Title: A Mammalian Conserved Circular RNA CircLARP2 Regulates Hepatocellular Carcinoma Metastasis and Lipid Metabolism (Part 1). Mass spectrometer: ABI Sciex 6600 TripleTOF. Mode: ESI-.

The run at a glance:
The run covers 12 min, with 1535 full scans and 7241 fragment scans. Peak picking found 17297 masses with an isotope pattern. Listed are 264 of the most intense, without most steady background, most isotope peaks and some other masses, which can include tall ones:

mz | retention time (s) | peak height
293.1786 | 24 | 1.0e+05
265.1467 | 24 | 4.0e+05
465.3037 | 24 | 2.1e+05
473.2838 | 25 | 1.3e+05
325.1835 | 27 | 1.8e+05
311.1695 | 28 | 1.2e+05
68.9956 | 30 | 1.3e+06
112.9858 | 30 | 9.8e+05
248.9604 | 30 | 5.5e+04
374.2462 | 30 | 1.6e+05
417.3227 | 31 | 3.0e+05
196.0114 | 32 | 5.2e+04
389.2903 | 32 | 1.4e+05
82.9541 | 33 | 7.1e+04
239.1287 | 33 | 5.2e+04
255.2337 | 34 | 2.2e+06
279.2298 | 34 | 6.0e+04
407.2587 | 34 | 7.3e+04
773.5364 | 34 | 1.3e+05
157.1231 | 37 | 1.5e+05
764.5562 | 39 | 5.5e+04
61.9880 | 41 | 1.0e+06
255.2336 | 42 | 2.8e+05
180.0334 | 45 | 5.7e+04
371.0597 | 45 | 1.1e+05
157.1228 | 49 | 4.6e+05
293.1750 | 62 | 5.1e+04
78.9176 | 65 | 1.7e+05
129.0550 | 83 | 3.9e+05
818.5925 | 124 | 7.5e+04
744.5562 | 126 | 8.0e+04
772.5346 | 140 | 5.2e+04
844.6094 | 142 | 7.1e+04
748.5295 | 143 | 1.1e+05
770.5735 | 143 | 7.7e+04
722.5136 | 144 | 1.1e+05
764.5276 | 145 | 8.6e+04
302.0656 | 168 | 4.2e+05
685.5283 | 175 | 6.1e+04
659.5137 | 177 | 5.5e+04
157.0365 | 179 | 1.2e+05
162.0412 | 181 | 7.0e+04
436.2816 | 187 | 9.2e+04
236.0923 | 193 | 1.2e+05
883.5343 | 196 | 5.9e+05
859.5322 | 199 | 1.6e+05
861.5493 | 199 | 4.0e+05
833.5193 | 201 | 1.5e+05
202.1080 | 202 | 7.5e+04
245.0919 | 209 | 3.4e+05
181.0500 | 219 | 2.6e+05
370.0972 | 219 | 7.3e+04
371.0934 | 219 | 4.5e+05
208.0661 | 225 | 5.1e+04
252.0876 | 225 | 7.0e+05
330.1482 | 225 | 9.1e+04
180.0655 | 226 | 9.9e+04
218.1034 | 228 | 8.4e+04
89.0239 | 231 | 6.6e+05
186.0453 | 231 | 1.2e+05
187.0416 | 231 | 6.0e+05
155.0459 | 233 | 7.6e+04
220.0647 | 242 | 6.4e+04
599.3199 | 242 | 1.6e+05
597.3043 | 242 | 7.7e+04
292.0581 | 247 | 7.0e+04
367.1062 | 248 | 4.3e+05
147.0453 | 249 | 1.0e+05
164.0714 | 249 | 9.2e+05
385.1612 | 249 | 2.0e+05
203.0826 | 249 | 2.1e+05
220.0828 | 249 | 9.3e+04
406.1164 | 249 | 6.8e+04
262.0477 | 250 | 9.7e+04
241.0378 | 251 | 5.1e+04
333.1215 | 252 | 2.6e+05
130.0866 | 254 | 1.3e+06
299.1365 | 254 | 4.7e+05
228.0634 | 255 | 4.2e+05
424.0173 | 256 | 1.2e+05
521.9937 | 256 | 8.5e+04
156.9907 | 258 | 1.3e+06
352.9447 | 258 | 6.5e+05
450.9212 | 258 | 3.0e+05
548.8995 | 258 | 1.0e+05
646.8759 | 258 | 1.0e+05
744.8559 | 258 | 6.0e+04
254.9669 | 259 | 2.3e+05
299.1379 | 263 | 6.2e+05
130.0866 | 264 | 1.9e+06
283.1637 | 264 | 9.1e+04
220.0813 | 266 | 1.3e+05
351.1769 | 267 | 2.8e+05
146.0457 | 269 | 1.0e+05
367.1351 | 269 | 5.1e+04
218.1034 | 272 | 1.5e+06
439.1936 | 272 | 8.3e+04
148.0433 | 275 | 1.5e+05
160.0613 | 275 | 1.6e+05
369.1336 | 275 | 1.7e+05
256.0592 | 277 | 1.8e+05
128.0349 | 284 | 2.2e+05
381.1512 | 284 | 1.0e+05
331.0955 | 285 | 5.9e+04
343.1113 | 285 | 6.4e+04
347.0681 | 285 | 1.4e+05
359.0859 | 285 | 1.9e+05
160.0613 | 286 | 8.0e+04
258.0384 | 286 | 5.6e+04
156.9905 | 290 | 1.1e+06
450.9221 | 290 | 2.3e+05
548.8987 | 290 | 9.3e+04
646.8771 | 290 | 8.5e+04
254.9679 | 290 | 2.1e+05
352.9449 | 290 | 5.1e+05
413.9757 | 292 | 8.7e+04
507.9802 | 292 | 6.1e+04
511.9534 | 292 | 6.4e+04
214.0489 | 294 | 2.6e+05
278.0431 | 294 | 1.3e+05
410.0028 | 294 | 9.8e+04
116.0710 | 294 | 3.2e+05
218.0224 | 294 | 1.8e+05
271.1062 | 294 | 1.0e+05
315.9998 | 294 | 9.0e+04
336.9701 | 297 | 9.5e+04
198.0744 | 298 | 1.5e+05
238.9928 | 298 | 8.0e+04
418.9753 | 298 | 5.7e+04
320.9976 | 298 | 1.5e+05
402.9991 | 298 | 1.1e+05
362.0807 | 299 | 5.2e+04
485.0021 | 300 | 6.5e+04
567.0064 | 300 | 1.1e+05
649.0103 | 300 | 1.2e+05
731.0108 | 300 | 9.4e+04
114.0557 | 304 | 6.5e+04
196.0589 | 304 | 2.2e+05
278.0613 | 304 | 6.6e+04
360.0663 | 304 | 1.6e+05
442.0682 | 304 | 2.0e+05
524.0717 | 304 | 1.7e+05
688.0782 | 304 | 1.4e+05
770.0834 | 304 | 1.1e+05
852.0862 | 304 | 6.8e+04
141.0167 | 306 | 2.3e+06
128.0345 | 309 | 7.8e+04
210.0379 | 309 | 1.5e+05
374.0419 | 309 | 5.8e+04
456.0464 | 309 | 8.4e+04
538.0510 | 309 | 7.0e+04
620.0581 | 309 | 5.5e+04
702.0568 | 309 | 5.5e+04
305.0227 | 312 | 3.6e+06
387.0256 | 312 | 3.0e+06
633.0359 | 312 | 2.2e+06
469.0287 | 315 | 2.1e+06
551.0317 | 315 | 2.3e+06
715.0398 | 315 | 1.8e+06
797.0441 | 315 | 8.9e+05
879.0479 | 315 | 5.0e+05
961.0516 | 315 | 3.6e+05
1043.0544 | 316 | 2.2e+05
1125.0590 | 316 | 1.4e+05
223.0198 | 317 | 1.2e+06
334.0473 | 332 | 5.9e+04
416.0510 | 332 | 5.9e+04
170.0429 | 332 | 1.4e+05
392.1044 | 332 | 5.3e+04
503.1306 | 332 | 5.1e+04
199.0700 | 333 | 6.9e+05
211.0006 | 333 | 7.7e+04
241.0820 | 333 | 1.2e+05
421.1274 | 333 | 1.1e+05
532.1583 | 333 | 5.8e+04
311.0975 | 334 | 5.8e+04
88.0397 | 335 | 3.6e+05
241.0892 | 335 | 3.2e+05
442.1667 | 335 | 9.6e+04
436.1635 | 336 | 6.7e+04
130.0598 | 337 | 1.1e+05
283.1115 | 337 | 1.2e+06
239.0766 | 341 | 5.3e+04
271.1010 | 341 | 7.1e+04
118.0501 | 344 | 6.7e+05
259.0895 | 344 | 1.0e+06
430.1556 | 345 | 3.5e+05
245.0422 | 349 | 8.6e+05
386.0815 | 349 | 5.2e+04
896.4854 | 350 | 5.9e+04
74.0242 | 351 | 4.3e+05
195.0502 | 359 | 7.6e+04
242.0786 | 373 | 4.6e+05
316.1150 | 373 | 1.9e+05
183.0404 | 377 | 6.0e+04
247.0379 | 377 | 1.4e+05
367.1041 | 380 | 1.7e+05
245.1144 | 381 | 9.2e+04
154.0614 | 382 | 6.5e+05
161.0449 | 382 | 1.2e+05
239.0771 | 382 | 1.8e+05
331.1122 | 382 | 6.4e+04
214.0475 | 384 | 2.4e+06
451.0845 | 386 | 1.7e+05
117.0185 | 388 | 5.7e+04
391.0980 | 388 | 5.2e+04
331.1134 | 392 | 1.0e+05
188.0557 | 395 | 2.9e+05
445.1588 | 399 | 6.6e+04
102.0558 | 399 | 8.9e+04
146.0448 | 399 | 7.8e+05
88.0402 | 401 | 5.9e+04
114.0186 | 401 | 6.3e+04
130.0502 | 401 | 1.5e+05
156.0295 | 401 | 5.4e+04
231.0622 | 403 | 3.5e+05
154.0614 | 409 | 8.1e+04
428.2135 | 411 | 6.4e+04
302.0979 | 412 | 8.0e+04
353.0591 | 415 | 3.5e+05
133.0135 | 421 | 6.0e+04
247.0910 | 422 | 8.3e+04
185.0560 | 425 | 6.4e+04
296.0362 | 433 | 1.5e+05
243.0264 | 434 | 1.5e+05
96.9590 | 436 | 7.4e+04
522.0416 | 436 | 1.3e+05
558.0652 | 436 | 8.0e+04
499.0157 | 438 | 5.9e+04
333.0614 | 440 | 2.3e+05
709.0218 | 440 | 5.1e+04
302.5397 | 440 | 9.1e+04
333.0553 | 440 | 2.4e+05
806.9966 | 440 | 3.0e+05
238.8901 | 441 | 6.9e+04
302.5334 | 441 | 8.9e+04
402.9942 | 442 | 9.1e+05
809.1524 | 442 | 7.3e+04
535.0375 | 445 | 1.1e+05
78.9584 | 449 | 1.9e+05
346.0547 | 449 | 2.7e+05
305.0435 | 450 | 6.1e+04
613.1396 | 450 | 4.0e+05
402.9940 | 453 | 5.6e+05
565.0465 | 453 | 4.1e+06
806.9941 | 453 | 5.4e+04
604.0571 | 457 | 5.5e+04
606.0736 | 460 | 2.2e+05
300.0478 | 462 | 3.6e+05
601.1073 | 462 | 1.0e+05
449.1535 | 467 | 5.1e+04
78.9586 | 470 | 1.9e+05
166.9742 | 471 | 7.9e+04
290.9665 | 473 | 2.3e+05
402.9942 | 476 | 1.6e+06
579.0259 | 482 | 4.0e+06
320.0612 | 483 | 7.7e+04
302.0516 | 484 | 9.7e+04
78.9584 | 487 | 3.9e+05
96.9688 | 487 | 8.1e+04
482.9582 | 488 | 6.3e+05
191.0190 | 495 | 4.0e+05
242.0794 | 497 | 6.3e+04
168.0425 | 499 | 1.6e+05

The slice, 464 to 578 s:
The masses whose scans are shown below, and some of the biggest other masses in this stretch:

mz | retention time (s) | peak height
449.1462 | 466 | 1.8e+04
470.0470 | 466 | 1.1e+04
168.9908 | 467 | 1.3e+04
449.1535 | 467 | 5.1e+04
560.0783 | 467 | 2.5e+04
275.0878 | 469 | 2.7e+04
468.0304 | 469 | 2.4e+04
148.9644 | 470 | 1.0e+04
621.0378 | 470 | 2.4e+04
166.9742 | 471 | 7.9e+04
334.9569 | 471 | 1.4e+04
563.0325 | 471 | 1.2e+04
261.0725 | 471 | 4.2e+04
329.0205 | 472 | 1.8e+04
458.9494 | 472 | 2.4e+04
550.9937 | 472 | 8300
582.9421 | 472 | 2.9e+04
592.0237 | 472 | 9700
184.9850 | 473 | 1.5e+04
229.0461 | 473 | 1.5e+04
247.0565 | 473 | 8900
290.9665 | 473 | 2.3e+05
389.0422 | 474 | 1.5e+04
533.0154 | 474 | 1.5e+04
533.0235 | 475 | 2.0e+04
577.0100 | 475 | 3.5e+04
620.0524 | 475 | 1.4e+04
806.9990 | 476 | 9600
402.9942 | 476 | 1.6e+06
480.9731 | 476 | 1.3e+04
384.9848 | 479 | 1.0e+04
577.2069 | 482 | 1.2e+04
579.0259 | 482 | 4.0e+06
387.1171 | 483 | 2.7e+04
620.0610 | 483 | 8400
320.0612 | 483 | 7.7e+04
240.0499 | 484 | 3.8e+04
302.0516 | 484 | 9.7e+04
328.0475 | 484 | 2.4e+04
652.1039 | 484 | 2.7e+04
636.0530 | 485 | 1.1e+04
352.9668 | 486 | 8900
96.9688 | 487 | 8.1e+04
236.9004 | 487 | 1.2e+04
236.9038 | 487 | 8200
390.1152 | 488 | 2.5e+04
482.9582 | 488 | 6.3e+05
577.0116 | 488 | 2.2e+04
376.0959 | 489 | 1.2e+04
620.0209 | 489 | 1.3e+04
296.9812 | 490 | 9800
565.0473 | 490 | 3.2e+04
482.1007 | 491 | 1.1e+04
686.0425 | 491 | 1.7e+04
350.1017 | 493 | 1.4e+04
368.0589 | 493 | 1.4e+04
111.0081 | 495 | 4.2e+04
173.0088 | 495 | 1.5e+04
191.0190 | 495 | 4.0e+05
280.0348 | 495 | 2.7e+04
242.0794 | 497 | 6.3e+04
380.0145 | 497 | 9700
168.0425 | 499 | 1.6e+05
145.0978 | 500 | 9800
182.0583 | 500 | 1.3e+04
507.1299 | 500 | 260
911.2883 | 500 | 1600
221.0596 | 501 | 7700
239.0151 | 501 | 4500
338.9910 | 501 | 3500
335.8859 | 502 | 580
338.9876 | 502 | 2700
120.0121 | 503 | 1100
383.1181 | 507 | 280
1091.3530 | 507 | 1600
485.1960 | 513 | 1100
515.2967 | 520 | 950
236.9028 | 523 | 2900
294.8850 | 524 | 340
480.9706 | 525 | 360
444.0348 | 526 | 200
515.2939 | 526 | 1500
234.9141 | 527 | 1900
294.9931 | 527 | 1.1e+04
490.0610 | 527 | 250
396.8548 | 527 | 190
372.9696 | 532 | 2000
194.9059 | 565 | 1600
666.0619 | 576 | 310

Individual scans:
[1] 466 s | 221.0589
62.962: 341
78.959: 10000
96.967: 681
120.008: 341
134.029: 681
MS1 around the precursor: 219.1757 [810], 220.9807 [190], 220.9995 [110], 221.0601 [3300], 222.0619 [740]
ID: Tentative formulas, best first: C8H14O5P- 0.48.

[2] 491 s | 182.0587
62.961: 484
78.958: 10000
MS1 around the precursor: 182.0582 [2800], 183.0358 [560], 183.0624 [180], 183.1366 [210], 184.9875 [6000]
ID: Ion C5H13NO4P-, likely [M-H]- of C5H14NO4P; structure open. Likely class: Organic phosphoric acids and derivatives.
Ranked candidates for C5H14NO4P [M-H]-:
  7% 2-(propylamino)ethyl dihydrogen phosphate, CCCNCCOP(=O)(O)O (in silico)
  6% Phosphocholine, C[N+](C)(C)CCOP(=O)([O-])O
  87% other

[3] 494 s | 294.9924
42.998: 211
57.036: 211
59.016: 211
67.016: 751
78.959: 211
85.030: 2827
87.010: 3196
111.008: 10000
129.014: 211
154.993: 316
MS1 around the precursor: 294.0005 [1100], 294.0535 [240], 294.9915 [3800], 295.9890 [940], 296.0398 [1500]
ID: Low-mass fragments fit 87.010 C3H3O3-, 85.030 C4H5O2-.

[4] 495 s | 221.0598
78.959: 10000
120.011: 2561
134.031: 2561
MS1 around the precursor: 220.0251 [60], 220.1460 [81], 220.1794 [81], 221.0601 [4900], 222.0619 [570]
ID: The ion is C7H13N2O4S-. A better scan would help confirm this. Much of the strong signal is not assigned to this ion.

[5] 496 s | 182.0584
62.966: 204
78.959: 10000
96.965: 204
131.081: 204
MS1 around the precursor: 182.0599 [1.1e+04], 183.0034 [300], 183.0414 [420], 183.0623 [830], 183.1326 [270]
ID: Ion C5H13NO4P-, likely [M-H]- of C5H14NO4P; structure open. Likely class: Organic phosphoric acids and derivatives. A better scan would help confirm this.
Ranked candidates for C5H14NO4P [M-H]-:
  6% 2-(propylamino)ethyl dihydrogen phosphate, CCCNCCOP(=O)(O)O (in silico)
  6% Phosphocholine, C[N+](C)(C)CCOP(=O)([O-])O
  88% other

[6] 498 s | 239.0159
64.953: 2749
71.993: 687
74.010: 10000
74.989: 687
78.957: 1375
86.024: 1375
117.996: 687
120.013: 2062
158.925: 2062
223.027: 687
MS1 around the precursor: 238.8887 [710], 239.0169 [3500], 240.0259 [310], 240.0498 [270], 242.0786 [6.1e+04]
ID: Neutral formula C6H12N2O4S2 ([M-H]-); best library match Cystine, SMILES NC(CSSCC(N)C(=O)O)C(=O)O. Stereochemistry is not determined.

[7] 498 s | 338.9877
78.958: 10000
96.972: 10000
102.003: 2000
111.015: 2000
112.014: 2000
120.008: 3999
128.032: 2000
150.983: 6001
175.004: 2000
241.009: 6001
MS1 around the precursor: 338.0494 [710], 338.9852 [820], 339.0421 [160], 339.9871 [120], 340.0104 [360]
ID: Tentative composition C6H13O12P2-. This spectrum alone may not be enough to confirm it. Much of the strong signal is not assigned to this ion.

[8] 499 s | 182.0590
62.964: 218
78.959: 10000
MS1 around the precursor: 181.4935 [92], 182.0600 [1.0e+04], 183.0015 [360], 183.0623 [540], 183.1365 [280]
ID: Ion C5H13NO4P-, likely [M-H]- of C5H14NO4P; structure open. Likely class: Organic phosphoric acids and derivatives.
Ranked candidates for C5H14NO4P [M-H]-:
  7% 2-(propylamino)ethyl dihydrogen phosphate, CCCNCCOP(=O)(O)O (in silico)
  6% Phosphocholine, C[N+](C)(C)CCOP(=O)([O-])O
  87% other

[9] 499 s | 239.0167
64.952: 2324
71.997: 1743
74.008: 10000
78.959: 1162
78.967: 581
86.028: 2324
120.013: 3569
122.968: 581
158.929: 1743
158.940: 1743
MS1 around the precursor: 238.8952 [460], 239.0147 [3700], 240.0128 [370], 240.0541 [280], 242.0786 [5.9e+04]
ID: [M-H]- of C6H12N2O4S2. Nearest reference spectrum Cystine, NC(CSSCC(N)C(=O)O)C(=O)O; the fit is partial, so an isomer is as likely.

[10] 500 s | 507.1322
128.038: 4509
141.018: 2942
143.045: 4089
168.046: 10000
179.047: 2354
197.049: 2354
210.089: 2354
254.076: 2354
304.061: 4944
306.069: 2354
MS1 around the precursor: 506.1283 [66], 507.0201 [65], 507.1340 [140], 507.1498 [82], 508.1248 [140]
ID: Low-mass fragments fit 143.045 C5H7N2O3-. The spectrum may be mixed.

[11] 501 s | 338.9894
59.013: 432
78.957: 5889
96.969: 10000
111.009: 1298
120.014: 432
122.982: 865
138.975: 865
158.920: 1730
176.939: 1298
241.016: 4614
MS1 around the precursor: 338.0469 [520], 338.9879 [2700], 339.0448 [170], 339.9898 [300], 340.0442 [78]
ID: Tentative composition C6H13O12P2-. This spectrum alone may not be enough to confirm it. Much of the strong signal is not assigned to this ion.

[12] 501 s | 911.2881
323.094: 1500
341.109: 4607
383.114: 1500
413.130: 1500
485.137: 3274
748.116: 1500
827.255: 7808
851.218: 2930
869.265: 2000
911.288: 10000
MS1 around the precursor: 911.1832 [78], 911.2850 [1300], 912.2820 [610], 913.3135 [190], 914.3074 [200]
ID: Tentative composition C34H55O28-.

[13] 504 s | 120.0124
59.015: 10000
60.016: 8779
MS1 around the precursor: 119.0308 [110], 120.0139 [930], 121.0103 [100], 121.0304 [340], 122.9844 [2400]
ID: Elutes with scan 6, which has this ion among its fragments, so it may be a piece broken off in the ion source. From this scan alone: Ion C3H6NO2S-, likely [M-H]- of C3H7NO2S; structure open.
Ranked candidates for C3H7NO2S [M-H]-:
  34% Cysteine, NC(CS)C(=O)O
  30% 3-(sulfanylamino)propanoic acid, O=C(O)CCNS
  36% other

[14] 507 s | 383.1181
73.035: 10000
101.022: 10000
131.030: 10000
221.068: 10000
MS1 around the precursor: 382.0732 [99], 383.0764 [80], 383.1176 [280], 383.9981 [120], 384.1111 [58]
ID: The ion is C14H23O12-. A better scan would help confirm this. Much of the strong signal is not assigned to this ion.

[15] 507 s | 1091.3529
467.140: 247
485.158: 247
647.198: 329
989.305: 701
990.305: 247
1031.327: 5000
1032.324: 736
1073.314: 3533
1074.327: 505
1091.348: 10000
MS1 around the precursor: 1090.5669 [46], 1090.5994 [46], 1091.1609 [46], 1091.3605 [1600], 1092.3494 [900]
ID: Neutral losses: NH3 to 1074.327, C2H4O2 to 1031.327.

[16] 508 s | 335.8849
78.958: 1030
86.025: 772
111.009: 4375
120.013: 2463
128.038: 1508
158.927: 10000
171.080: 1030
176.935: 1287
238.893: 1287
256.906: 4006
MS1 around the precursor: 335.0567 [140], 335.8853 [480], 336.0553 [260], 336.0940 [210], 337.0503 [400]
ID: Likely inorganic or metal-containing ion. The spectrum may be mixed.

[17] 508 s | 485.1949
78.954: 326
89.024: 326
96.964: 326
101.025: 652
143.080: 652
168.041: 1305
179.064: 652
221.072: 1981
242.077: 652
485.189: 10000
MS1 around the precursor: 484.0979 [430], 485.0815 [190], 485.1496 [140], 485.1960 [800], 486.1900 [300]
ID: Low-mass fragments fit 101.025 C4H5O3-, 89.024 C3H5O3-.

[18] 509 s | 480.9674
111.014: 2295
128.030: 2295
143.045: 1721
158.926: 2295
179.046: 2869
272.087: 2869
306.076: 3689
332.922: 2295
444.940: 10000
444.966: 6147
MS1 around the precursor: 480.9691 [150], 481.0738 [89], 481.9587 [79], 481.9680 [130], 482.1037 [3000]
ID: Low-mass fragments fit 143.045 C5H7N2O3-. The spectrum may be mixed.

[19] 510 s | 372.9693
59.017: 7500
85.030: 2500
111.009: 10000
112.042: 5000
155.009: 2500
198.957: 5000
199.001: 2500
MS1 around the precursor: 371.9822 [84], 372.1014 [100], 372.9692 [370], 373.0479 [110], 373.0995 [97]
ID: Low-mass fragments fit 111.009 C5H3O3-, 85.030 C4H5O2-. The spectrum may be mixed.

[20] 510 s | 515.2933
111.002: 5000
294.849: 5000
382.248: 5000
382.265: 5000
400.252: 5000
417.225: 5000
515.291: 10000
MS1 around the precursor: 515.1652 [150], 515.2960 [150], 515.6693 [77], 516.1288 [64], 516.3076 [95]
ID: Ion C21H39N8O7-, likely [M-H]- of C21H40N8O7; structure open. A better scan would help confirm this. The spectrum may be mixed.

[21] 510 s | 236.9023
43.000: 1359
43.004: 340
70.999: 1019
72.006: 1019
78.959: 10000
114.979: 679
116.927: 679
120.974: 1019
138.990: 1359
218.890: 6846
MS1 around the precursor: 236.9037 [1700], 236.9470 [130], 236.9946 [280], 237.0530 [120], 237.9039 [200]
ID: Likely inorganic or metal-containing ion.

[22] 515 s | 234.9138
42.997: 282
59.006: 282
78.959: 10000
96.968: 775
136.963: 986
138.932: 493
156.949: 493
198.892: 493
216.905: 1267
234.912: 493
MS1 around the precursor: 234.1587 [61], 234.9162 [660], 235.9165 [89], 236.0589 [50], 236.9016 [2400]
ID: Likely inorganic or metal-containing ion.

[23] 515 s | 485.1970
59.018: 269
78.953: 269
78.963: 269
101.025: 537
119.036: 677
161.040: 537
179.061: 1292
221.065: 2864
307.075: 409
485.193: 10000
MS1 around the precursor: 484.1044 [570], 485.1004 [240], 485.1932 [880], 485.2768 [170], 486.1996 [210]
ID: Tentative formulas, best first: C22H33N2O8S- 0.36. Low-mass fragments fit 101.025 C4H5O3-.

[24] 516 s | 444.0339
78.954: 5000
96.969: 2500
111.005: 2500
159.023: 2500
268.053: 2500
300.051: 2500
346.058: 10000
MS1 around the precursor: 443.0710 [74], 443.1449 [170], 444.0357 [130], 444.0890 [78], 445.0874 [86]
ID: Tentative composition C10H16N5O11P2-. The spectrum may be mixed.

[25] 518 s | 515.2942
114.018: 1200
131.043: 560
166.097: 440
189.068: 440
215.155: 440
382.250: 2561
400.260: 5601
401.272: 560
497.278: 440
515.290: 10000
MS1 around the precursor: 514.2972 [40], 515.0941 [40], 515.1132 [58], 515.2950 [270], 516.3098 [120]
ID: Ion C21H39N8O7-, likely [M-H]- of C21H40N8O7; structure open.

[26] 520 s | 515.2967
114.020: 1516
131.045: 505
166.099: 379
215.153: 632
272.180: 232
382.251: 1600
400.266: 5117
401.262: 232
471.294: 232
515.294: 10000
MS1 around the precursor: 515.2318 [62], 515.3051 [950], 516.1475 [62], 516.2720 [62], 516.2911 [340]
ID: The ion is C21H39N8O7-.

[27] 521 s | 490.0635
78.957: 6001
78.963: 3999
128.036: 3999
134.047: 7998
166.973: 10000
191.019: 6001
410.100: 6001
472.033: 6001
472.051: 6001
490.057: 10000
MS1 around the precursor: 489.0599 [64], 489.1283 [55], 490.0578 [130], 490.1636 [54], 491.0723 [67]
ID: Neutral losses: H2O to 472.051, HPO3 to 410.100.

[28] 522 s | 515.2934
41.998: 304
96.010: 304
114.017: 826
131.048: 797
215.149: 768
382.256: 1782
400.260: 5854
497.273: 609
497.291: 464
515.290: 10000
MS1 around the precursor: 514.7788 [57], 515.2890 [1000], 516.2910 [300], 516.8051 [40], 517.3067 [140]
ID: Tentative composition C21H39N8O7-.

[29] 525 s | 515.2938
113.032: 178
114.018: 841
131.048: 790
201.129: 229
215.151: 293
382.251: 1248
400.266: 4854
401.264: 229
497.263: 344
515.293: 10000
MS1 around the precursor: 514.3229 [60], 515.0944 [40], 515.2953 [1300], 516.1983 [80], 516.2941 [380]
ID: Ion C21H39N8O7-, likely [M-H]- of C21H40N8O7; structure open.

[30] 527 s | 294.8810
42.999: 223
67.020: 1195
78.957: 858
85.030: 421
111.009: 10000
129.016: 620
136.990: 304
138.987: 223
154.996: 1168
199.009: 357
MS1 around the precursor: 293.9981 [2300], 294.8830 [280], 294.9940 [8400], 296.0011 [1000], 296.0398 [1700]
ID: Low-mass fragments fit 67.020 C4H3O-. The spectrum may be mixed.

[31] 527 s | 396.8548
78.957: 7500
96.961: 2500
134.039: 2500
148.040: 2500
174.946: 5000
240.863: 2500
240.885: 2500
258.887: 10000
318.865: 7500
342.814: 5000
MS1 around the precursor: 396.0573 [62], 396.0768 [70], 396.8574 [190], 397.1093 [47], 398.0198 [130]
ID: Likely inorganic or metal-containing ion. The spectrum may be mixed.

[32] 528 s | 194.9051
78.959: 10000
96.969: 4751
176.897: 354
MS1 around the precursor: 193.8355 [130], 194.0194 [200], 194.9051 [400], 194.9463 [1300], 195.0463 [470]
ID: Likely inorganic or metal-containing ion. The spectrum may be mixed.

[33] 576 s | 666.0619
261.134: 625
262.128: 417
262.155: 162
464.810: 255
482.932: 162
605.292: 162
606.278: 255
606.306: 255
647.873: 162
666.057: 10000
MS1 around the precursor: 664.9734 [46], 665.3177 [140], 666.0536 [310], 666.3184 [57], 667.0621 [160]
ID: Likely inorganic or metal-containing ion.

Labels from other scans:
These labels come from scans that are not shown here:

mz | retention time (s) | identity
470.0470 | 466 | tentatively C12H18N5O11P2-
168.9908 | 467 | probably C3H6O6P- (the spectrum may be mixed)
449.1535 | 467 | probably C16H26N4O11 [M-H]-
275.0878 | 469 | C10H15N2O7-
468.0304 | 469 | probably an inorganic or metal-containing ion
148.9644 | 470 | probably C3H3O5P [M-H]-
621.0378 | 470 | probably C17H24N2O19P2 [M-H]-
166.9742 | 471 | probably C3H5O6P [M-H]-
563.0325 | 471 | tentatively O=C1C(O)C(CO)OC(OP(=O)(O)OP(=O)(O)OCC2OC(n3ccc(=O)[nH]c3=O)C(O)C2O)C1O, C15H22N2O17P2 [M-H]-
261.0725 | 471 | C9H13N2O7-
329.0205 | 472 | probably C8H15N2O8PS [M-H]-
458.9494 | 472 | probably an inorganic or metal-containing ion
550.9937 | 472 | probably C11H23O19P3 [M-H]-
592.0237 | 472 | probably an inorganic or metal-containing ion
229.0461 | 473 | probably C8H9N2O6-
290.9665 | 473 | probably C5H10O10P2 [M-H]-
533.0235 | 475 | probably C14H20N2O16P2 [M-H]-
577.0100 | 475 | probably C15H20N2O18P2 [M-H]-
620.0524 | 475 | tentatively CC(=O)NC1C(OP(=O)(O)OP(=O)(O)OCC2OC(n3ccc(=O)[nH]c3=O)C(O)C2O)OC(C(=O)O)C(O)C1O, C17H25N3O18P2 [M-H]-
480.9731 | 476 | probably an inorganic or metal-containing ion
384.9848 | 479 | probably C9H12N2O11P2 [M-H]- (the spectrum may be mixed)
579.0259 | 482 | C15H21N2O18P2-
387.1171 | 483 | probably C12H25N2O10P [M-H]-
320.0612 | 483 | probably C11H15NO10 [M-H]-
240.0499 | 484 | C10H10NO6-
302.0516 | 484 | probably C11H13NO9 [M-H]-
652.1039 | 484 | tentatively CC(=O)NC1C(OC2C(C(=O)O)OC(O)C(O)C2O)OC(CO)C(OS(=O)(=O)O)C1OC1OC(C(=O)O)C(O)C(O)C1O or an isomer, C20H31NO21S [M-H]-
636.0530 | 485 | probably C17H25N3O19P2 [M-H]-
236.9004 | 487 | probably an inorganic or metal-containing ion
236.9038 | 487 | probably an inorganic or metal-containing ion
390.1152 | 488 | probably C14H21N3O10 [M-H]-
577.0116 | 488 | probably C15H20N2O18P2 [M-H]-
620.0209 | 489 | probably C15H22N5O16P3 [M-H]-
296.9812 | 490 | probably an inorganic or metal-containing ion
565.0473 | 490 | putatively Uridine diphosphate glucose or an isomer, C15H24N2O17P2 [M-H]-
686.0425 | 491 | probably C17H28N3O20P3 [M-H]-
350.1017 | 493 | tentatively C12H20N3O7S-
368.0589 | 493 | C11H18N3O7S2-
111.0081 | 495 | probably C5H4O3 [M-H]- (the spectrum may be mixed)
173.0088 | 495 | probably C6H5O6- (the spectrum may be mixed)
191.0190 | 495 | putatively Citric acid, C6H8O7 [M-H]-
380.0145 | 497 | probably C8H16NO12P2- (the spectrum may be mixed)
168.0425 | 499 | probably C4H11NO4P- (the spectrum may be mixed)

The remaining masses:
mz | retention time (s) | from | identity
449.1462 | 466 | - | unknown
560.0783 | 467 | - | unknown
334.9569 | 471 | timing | probably [2M-H]- of the molecule that gives 166.9742 (C3H5O6P)
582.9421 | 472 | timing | probably [2M-H]- of the molecule that gives 290.9665 (C5H10O10P2)
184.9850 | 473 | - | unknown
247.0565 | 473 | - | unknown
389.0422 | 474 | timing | probably [M+CH3COO]- of the molecule that gives 329.0205 (C8H15N2O8PS)
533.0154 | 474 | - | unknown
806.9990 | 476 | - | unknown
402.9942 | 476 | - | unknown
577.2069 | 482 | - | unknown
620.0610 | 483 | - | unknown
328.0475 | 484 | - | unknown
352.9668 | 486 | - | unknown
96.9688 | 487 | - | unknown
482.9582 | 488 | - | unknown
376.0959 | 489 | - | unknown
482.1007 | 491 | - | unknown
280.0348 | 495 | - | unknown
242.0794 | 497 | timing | probably [M+CH3COO]- of the molecule that gives 182.0583 (C5H14NO4P)
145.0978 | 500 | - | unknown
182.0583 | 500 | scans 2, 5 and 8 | probably C5H14NO4P [M-H]-
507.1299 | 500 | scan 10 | unknown
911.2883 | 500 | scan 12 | tentatively C34H55O28-
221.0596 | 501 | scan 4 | probably C7H13N2O4S- (the spectrum may be mixed)
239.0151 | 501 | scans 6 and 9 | putatively Cystine, C6H12N2O4S2 [M-H]-
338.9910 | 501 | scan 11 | tentatively C6H13O12P2- (the spectrum may be mixed)
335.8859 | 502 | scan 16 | probably an inorganic or metal-containing ion
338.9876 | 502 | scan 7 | tentatively C6H13O12P2- (the spectrum may be mixed)
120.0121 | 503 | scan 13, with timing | C3H6NO2S-, probably an in-source fragment of the molecule that gives 239.0151 (putatively Cystine)
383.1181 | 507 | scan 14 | probably C14H23O12- (the spectrum may be mixed)
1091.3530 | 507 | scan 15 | unknown
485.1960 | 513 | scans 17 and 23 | unknown
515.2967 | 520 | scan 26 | C21H39N8O7-
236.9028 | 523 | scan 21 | probably an inorganic or metal-containing ion
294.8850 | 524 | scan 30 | unknown
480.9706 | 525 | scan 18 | unknown
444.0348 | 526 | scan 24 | tentatively C10H16N5O11P2- (the spectrum may be mixed)
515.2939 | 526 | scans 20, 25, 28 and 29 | probably C21H40N8O7 [M-H]- (the spectrum may be mixed)
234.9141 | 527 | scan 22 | probably an inorganic or metal-containing ion
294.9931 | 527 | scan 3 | unknown
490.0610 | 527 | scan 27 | unknown
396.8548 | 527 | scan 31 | probably an inorganic or metal-containing ion
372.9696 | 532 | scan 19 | unknown
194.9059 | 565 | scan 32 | probably an inorganic or metal-containing ion
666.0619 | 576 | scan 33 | probably an inorganic or metal-containing ion

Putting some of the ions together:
- At 471 s, 2 masses probably come from one molecule, C3H5O6P: 166.9742 [M-H]- and 334.9569 [2M-H]-.
- At 472 s, 2 masses probably come from one molecule, C8H15N2O8PS: 329.0205 [M-H]- and 389.0422 [M+CH3COO]-.
- At 473 s, 2 masses probably come from one molecule, C5H10O10P2: 290.9665 [M-H]- and 582.9421 [2M-H]-.
- At 500 s, 2 masses probably come from one molecule, C5H14NO4P: 182.0583 [M-H]- and 242.0794 [M+CH3COO]-.
- At 501 s, 2 masses probably come from one molecule, putatively Cystine (C6H12N2O4S2): 239.0151 [M-H]- and 120.0121 fragment.